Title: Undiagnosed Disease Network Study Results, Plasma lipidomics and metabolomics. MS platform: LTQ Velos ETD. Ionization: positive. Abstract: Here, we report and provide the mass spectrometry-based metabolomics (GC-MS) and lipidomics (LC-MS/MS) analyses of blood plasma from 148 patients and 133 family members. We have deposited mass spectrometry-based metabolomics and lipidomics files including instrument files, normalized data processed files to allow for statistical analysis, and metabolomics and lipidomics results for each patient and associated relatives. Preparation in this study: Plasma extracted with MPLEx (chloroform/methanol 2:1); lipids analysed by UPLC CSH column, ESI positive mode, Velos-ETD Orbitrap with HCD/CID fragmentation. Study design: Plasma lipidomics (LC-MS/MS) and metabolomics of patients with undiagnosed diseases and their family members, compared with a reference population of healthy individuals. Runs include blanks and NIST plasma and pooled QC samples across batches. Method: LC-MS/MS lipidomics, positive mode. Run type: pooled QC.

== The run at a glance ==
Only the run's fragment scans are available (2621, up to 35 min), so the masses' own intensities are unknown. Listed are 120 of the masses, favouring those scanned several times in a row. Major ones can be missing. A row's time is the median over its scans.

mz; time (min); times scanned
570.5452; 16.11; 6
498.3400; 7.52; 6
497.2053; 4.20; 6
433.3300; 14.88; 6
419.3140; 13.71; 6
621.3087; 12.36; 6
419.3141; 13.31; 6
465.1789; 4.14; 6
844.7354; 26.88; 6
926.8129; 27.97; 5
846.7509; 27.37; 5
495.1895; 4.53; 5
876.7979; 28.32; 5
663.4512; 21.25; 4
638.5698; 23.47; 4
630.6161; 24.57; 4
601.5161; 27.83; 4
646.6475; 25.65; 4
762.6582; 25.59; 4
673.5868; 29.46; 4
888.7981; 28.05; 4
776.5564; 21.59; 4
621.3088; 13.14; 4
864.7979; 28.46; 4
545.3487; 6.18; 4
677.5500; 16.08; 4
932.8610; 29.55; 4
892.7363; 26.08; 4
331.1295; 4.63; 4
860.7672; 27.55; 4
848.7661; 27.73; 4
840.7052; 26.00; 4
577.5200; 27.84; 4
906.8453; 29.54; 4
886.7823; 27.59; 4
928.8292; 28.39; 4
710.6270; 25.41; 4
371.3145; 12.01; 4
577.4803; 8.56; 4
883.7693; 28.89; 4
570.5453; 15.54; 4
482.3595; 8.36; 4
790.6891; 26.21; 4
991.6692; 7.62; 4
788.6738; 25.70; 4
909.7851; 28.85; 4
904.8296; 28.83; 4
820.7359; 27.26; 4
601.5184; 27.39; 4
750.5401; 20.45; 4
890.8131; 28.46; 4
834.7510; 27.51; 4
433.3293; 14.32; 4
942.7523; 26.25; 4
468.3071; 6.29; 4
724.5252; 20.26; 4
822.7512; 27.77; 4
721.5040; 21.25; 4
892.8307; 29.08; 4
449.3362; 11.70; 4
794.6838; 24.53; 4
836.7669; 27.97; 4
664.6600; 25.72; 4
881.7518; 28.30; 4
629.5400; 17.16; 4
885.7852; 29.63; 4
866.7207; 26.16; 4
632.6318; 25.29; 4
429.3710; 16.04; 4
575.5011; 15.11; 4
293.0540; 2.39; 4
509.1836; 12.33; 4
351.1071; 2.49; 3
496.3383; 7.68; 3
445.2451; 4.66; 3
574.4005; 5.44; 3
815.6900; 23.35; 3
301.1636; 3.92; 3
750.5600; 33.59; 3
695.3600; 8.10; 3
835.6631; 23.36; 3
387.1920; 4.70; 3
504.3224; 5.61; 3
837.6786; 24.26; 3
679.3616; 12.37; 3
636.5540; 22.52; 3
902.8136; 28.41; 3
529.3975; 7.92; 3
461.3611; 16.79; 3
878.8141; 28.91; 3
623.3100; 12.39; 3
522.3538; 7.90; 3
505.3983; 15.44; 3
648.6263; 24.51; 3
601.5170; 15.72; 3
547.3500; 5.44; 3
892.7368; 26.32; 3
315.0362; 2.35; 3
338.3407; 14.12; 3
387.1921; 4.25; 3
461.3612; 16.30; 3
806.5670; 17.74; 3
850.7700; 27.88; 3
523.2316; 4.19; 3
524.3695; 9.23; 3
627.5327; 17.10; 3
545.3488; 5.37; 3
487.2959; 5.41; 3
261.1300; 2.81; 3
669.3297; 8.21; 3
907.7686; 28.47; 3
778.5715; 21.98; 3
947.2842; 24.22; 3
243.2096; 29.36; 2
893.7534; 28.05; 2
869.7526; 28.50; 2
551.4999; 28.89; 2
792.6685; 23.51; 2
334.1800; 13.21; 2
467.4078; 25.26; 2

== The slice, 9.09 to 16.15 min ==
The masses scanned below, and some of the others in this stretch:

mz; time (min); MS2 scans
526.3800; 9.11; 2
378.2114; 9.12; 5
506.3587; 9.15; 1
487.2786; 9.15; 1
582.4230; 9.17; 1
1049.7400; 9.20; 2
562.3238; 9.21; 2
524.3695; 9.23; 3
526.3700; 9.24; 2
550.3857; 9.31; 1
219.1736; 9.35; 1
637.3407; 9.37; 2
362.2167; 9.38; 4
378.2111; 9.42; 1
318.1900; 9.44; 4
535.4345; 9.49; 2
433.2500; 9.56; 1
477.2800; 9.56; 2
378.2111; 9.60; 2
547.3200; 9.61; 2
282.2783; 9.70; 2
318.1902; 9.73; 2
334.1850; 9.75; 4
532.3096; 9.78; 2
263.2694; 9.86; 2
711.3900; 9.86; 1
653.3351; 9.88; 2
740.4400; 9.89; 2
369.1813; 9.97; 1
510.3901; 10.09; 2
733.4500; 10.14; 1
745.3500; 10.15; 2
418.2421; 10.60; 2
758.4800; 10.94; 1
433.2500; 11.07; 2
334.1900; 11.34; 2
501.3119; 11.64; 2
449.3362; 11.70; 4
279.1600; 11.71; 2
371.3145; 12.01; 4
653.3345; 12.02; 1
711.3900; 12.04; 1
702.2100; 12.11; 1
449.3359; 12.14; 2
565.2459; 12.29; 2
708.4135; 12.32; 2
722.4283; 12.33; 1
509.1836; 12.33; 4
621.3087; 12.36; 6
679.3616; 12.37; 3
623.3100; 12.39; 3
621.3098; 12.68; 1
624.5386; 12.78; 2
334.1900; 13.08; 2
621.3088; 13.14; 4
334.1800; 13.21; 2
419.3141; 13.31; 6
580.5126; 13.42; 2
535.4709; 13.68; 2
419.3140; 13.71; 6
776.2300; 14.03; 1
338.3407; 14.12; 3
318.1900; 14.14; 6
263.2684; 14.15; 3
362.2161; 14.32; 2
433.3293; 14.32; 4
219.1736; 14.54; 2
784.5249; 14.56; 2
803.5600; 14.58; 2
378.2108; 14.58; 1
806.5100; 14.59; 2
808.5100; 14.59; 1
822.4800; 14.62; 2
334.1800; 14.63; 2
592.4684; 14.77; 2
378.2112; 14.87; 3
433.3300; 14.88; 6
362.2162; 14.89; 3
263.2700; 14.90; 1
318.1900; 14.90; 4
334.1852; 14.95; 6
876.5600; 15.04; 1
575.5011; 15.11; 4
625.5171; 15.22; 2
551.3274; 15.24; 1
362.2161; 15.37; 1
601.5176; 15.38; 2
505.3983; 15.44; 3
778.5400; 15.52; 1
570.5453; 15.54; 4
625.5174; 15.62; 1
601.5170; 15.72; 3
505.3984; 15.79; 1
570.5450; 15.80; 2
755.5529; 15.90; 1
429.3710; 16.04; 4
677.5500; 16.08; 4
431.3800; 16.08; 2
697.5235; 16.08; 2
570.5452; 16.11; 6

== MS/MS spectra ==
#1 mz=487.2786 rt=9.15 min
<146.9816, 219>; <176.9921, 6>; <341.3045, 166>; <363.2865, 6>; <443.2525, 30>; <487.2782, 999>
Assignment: C23H45NaO7P+; most likely C23H45O7P as [M+Na]+. No structure assigned.
Candidates for C23H45O7P [M+Na]+, with the chance of each: 19% CCCCCCCCCCCCCCCCCC(=O)OCC(O)COP1(=O)OCCO1 (in silico) | 81% not listed
Annotated peaks: 146.9816 C2H5NaO4P+ | 341.3045 C21H41O3+ | 443.2525 C21H41NaO6P+ | 487.2782 C23H45NaO7P+ precursor

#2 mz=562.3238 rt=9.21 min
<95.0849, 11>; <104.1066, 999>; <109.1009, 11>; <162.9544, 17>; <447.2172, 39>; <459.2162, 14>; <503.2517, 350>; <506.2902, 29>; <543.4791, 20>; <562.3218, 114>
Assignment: Tentatively the lipid LPC 18:0 (C26H54NO7P, [M+K]+).
Annotated peaks: 104.1066 C5H14NO+ | 503.2517 C23H45KO7P+ | 562.3218 C26H54KNO7P+ precursor

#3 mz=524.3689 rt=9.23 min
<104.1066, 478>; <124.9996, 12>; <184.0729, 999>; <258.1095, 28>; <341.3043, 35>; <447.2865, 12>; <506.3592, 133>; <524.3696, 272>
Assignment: Comes out with scan 2, and the two masses fit one molecule, C26H54NO7P, as [M+K]+ there and [M+H]+ here. Lipid: LPC 18:0 (C26H54NO7P, [M+H]+).
Annotated peaks: 104.1066 C5H14NO+ | 184.0729 C5H15NO4P+ | 506.3592 C26H53NO6P+ | 524.3696 C26H55NO7P+ precursor

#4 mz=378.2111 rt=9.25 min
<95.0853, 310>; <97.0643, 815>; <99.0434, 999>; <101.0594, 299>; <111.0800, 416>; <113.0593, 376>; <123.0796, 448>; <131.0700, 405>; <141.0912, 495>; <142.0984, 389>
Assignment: Tentative composition C17H32NO8+. The call may need more than this one scan.
Annotated peaks: 95.0853 C7H11+ | 97.0643 C6H9O+ | 99.0434 C5H7O2+ | 101.0594 C5H9O2+ | 111.0800 C7H11O+ | 113.0593 C6H9O2+ | 123.0796 C8H11O+ | 131.0700 C6H11O3+ | 141.0912 C8H13O2+

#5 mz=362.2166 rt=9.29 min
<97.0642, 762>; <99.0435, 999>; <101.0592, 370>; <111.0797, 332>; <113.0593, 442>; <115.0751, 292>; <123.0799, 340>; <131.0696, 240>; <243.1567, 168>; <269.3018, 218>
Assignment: C17H32NO7+; most likely C17H28O7 as [M+NH4]+. No structure assigned.
Annotated peaks: 97.0642 C6H9O+ | 99.0435 C5H7O2+ | 101.0592 C5H9O2+ | 111.0797 C7H11O+ | 113.0593 C6H9O2+ | 115.0751 C6H11O2+ | 123.0799 C8H11O+ | 131.0696 C6H11O3+

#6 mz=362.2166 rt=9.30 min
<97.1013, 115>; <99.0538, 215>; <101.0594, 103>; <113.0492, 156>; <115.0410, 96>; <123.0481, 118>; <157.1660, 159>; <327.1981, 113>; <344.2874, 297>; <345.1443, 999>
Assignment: The ion is C17H32NO7+. A better scan would help confirm this.

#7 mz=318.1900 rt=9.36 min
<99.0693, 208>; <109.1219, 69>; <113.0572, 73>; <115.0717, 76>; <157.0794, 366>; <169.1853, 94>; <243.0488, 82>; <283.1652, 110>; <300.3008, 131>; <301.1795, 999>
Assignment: The ion is C15H28NO6+. A better scan would help confirm this. Much of the strong signal is not assigned to this ion.

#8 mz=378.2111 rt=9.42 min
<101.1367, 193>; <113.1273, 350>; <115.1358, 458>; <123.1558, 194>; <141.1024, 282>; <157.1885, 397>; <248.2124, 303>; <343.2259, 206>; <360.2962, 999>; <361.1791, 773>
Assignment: Fragments with one fitting formula: 141.1024 C7H13N2O+. Formula: undetermined. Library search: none.

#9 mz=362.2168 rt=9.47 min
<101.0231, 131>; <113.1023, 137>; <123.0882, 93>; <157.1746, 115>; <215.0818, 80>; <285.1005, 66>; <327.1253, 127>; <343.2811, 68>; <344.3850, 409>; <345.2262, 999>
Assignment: The ion is C17H32NO7+. A better scan would help confirm this.

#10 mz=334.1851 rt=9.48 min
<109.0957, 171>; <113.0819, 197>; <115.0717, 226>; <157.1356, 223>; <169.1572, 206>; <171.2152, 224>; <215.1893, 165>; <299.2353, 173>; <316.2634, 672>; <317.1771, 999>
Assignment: Fragments with one fitting formula: 113.0819 C4H9N4+. Formula: undetermined. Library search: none.

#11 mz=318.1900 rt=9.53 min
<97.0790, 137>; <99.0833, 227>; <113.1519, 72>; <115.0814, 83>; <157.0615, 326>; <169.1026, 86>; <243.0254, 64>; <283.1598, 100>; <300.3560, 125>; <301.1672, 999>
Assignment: Tentative composition C15H28NO6+. A better scan would help confirm this.

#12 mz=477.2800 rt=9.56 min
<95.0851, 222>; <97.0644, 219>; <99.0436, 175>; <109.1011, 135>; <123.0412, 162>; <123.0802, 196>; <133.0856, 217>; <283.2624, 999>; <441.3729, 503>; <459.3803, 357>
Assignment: Fragments with one fitting formula: 133.0856 C6H13O3+, 123.0802 C8H11O+, 109.1011 C8H13+, 99.0436 C5H7O2+, 97.0644 C6H9O+, 95.0851 C7H11+. Formula: undetermined. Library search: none.

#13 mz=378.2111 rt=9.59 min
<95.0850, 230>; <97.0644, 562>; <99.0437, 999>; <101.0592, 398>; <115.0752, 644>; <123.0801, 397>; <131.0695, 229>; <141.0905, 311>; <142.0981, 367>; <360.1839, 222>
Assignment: Tentative composition C17H32NO8+. A better scan would help confirm this.
Annotated peaks: 95.0850 C7H11+ | 97.0644 C6H9O+ | 99.0437 C5H7O2+ | 101.0592 C5H9O2+ | 115.0752 C6H11O2+ | 123.0801 C8H11O+ | 131.0695 C6H11O3+ | 141.0905 C8H13O2+

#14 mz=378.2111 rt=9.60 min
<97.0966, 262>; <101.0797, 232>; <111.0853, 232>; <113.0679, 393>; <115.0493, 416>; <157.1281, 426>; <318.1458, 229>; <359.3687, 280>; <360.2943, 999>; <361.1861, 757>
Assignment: Tentative composition C17H32NO8+. A better scan would help confirm this.

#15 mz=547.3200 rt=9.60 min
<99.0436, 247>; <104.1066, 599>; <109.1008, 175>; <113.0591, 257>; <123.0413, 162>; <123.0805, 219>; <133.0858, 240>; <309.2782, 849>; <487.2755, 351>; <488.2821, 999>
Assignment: Fragments with one fitting formula: 133.0858 C6H13O3+, 123.0805 C8H11O+, 113.0591 C6H9O2+, 109.1008 C8H13+, 104.1066 C5H14NO+, 99.0436 C5H7O2+. Formula: undetermined. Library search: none.

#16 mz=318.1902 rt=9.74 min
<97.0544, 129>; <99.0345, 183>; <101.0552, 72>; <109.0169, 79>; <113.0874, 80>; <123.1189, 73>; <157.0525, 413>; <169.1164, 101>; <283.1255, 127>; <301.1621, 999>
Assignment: Tentative composition C15H28NO6+. A better scan would help confirm this.

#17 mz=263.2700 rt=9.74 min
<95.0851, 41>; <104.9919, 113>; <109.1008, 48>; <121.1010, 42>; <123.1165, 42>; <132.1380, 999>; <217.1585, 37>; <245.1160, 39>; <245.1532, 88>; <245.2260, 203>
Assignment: Tentative composition C14H35N2O2+.
Annotated peaks: 95.0851 C7H11+ | 109.1008 C8H13+ | 121.1010 C9H13+ | 123.1165 C9H15+ | 132.1380 C7H18NO+

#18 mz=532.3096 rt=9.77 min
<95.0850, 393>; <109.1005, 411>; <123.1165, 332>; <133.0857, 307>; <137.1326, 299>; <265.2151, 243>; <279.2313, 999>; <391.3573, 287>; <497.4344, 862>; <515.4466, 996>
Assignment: Fragments with one fitting formula: 137.1326 C10H17+, 133.0857 C6H13O3+, 123.1165 C9H15+, 109.1005 C8H13+, 95.0850 C7H11+. Formula: undetermined. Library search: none.

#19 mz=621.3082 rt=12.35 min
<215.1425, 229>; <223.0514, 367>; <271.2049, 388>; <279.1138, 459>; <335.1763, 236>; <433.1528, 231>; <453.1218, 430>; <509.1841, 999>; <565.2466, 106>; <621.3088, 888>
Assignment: C33H51O7P2+; most likely C33H50O7P2 as [M+H]+. No structure assigned. Likely class: Benzene and substituted derivatives.
Annotated peaks: 215.1425 C15H19O+ | 223.0514 C11H12O3P+ | 271.2049 C19H27O+ | 279.1138 C15H20O3P+ | 335.1763 C19H28O3P+ | 433.1528 C19H31O7P2+ | 453.1218 C21H27O7P2+ | 509.1841 C25H35O7P2+ | 565.2466 C29H43O7P2+ | 621.3088 C33H51O7P2+ precursor

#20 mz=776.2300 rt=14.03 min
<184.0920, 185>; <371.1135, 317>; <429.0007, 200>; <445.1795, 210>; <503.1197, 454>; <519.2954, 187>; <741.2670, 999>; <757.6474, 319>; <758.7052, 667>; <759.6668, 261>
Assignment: Reads as siloxane background ion. A better scan would help confirm this.

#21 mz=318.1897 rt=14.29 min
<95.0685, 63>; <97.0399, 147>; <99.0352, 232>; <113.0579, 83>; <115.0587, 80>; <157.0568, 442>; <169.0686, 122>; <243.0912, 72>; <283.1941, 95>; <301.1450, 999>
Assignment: The ion is C15H28NO6+. A better scan would help confirm this. Much of the strong signal is not assigned to this ion.

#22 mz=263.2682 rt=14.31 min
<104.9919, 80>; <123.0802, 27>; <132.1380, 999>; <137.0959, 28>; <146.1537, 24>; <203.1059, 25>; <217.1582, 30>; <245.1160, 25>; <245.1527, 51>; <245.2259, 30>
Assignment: Tentative composition C14H35N2O2+.
Annotated peaks: 132.1380 C7H18NO+

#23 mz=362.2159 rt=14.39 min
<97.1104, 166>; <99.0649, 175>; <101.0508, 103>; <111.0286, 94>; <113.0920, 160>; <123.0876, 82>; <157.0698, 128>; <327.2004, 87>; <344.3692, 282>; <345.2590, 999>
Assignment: The ion is C17H32NO7+. A better scan would help confirm this.

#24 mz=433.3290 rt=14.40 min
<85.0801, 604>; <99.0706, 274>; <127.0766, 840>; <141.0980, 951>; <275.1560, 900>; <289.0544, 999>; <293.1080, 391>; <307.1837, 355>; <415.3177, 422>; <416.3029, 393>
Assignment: Tentative composition C27H45O4+. A better scan would help confirm this. Much of the strong signal is not assigned to this ion.

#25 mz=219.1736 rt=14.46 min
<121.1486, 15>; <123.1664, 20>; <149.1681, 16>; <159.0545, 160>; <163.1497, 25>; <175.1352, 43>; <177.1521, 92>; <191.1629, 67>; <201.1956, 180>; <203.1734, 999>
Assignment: Tentative composition C15H23O+. A better scan would help confirm this. Much of the strong signal is not assigned to this ion.

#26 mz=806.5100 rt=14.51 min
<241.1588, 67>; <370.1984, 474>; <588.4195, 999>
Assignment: Tentative composition C46H74NNaO7P+. This ion alone may not settle the call.

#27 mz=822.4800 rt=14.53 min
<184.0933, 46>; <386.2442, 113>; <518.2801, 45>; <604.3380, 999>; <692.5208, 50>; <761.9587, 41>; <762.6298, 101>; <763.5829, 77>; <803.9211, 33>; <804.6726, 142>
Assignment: [M+K]+ of C48H69N3O6; a weak lead is Irganox 3114, CC(C)(C)c1cc(Cn2c(=O)n(Cc3cc(C(C)(C)C)c(O)c(C(C)(C)C)c3)c(=O)n(Cc3cc(C(C)(C)C)c(O)c(C(C)(C)C)c3)c2=O)cc(C(C)(C)C)c1O or something close to it. This ion alone may not settle the call.
Annotated peaks: 184.0933 C4H14N3O5+ | 518.2801 C34H41KNO+

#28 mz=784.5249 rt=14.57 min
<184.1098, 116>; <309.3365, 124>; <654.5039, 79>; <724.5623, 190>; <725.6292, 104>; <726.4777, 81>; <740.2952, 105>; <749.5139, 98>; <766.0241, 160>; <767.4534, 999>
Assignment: Comes out with scan 27, and together they fit one molecule, C48H69N3O6, as [M+K]+ there and [M+H]+ here. Going by this scan only: Tentative composition C46H75NO7P+. A better scan would help confirm this. Much of the strong signal is not assigned to this ion.

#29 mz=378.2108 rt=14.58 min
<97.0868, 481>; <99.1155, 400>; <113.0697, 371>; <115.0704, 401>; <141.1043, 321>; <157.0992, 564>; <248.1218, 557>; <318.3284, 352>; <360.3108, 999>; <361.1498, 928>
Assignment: Formula: undetermined. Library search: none.

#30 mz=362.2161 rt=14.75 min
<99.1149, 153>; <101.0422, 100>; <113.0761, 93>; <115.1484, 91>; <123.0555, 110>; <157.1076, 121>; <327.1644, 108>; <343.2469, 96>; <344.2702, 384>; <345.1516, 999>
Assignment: The ion is C17H32NO7+. A better scan would help confirm this. Much of the strong signal is not assigned to this ion.

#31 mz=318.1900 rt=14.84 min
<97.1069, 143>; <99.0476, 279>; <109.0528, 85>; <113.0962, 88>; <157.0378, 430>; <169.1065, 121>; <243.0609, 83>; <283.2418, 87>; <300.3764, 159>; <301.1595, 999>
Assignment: The ion is C15H28NO6+. A better scan would help confirm this.

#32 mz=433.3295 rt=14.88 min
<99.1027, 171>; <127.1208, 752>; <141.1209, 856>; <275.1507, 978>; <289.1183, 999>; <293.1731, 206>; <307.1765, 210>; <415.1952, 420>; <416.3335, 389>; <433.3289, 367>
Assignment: Tentative composition C27H45O4+. A better scan would help confirm this. Much of the strong signal is not assigned to this ion.

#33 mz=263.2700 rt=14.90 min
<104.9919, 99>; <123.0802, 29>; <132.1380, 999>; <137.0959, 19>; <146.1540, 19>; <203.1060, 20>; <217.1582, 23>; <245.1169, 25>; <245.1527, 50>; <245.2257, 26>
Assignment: Tentative composition C14H35N2O2+.
Annotated peaks: 132.1380 C7H18NO+

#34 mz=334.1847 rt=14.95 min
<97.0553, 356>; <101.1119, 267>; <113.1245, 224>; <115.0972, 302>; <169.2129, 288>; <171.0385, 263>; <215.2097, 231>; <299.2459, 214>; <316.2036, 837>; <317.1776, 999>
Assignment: Fragments with one fitting formula: 115.0972 C4H11N4+. Formula: undetermined. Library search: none.

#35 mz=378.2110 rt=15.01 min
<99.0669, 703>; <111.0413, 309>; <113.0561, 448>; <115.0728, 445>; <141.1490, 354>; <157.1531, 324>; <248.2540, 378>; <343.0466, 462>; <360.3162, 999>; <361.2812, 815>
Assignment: Formula: undetermined. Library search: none.

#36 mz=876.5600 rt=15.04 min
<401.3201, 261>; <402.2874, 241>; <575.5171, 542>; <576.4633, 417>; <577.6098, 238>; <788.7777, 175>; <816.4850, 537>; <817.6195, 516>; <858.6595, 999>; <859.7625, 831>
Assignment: Tentative composition C45H83NO13P+. A better scan would help confirm this.

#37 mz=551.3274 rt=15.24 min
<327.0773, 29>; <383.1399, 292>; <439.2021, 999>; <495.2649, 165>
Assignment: Tentatively bis(2,4-ditert-butylphenyl) phenyl phosphate, CC(C)(C)c1ccc(OP(=O)(Oc2ccccc2)Oc2ccc(C(C)(C)C)cc2C(C)(C)C)c(C(C)(C)C)c1 (C34H47O4P, [M+H]+). Likely class: Organic phosphoric acids and derivatives.
Candidates for C34H47O4P [M+H]+, with the chance of each: 55% bis(2,4-ditert-butylphenyl) phenyl phosphate, CC(C)(C)c1ccc(OP(=O)(Oc2ccccc2)Oc2ccc(C(C)(C)C)cc2C(C)(C)C)c(C(C)(C)C)c1 | 45% not listed
Annotated peaks: 383.1399 C22H24O4P+ | 439.2021 C26H32O4P+ | 495.2649 C30H40O4P+

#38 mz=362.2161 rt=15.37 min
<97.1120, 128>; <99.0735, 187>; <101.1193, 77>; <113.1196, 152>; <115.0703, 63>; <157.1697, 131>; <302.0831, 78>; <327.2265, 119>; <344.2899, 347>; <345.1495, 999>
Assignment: The ion is C17H32NO7+. A better scan would help confirm this. Much of the strong signal is not assigned to this ion.

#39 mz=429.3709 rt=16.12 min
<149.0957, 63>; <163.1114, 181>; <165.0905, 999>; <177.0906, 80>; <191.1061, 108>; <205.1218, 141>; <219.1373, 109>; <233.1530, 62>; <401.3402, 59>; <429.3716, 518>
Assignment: The ion is C29H49O2+. Likely class: Prenol lipids.
Annotated peaks: 149.0957 C10H13O+ | 163.1114 C11H15O+ | 165.0905 C10H13O2+ | 177.0906 C11H13O2+ | 191.1061 C12H15O2+ | 205.1218 C13H17O2+ | 219.1373 C14H19O2+ | 233.1530 C15H21O2+ | 401.3402 C27H45O2+ | 429.3716 C29H49O2+ precursor

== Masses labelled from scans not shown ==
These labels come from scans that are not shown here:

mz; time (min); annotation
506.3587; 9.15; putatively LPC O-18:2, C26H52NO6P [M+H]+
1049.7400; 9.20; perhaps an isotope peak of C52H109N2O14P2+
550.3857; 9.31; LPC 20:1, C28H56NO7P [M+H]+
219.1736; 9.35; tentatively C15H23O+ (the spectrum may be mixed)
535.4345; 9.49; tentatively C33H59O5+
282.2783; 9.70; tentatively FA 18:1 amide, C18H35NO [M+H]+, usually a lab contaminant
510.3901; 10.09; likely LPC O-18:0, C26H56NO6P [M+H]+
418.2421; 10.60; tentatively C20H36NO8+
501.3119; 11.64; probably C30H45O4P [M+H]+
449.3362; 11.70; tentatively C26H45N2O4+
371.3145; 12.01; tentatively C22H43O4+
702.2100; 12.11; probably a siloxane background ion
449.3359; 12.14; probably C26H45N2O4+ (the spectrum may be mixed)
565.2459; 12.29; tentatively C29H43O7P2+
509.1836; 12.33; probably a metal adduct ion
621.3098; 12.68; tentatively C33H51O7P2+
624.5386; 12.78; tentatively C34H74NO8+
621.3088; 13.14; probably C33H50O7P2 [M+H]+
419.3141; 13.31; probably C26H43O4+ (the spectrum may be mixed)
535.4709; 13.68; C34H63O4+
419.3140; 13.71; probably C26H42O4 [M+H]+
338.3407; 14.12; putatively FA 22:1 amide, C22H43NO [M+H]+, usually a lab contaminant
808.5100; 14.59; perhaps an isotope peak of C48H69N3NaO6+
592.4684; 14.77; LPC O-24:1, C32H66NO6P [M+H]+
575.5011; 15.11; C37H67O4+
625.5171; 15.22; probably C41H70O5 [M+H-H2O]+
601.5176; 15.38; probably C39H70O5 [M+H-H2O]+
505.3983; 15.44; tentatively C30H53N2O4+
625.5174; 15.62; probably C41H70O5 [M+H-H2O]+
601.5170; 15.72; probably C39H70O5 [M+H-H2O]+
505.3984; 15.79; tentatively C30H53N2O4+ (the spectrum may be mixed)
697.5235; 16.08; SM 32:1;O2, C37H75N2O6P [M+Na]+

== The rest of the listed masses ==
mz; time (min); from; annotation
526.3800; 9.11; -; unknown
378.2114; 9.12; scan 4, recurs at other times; tentatively C17H32NO8+ (perhaps background, or a peak's tail)
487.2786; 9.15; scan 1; probably C23H45O7P [M+Na]+
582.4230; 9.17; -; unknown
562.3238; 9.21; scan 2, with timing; probably [M+K]+ of the molecule that gives 524.3695 (LPC 18:0)
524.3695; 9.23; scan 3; LPC 18:0, C26H54NO7P [M+H]+
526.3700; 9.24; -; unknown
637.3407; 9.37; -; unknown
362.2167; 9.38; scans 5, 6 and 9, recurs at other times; probably C17H28O7 [M+NH4]+ (perhaps background, or a peak's tail)
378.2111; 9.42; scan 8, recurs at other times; unknown (perhaps background, or a peak's tail)
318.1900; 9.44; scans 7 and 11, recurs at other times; probably C15H28NO6+ (the spectrum may be mixed) (perhaps background, or a peak's tail)
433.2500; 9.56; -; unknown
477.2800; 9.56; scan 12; unknown
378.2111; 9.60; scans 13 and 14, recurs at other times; tentatively C17H32NO8+ (perhaps background, or a peak's tail)
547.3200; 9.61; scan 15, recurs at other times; unknown (perhaps background, or a peak's tail)
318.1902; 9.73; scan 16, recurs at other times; tentatively C15H28NO6+ (perhaps background, or a peak's tail)
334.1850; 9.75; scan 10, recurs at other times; unknown (perhaps background, or a peak's tail)
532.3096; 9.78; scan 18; unknown
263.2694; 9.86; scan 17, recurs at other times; tentatively C14H35N2O2+ (perhaps background, or a peak's tail)
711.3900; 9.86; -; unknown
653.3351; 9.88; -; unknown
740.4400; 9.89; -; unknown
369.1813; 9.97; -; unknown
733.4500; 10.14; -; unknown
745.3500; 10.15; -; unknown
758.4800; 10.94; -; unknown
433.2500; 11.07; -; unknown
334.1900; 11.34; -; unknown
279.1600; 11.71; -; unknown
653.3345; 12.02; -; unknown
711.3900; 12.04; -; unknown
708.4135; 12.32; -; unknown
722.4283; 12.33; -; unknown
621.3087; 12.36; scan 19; probably C33H50O7P2 [M+H]+
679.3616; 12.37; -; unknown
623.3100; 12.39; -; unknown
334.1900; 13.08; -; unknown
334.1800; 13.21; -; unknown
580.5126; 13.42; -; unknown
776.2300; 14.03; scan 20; probably a siloxane background ion
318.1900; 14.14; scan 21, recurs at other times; probably C15H28NO6+ (the spectrum may be mixed) (perhaps background, or a peak's tail)
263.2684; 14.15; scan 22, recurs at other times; tentatively C14H35N2O2+ (perhaps background, or a peak's tail)
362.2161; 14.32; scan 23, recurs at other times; probably C17H32NO7+ (perhaps background, or a peak's tail)
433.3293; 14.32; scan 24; tentatively C27H45O4+ (the spectrum may be mixed)
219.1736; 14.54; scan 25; tentatively C15H23O+ (the spectrum may be mixed)
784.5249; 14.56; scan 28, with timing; tentatively C46H75NO7P+ (the spectrum may be mixed), though it may just be [M+H]+ of the molecule that gives 822.4800 (tentatively Irganox 3114 or an isomer), usually a lab contaminant
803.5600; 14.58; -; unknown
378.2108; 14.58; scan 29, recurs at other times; unknown (perhaps background, or a peak's tail)
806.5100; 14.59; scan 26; tentatively C46H74NNaO7P+
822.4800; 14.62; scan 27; tentatively Irganox 3114 or an isomer, C48H69N3O6 [M+K]+, usually a lab contaminant
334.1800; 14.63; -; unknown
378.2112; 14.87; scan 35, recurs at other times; unknown (perhaps background, or a peak's tail)
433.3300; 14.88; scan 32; tentatively C27H45O4+ (the spectrum may be mixed)
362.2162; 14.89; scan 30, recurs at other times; probably C17H32NO7+ (the spectrum may be mixed) (perhaps background, or a peak's tail)
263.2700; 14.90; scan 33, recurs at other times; tentatively C14H35N2O2+ (perhaps background, or a peak's tail)
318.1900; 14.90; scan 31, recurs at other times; probably C15H28NO6+ (perhaps background, or a peak's tail)
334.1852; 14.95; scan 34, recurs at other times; unknown (perhaps background, or a peak's tail)
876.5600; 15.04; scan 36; tentatively C45H83NO13P+
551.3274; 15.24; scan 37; tentatively bis(2,4-ditert-butylphenyl) phenyl phosphate, C34H47O4P [M+H]+, usually a lab contaminant
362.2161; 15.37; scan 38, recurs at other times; probably C17H32NO7+ (the spectrum may be mixed) (perhaps background, or a peak's tail)
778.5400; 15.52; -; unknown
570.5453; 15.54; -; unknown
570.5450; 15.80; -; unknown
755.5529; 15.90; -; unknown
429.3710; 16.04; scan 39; C29H49O2+
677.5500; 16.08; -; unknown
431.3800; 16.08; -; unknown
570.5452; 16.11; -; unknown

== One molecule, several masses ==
- At 9.23 min, 2 masses probably come from one molecule, LPC 18:0 (C26H54NO7P): 524.3695 [M+H]+ and 562.3238 [M+K]+.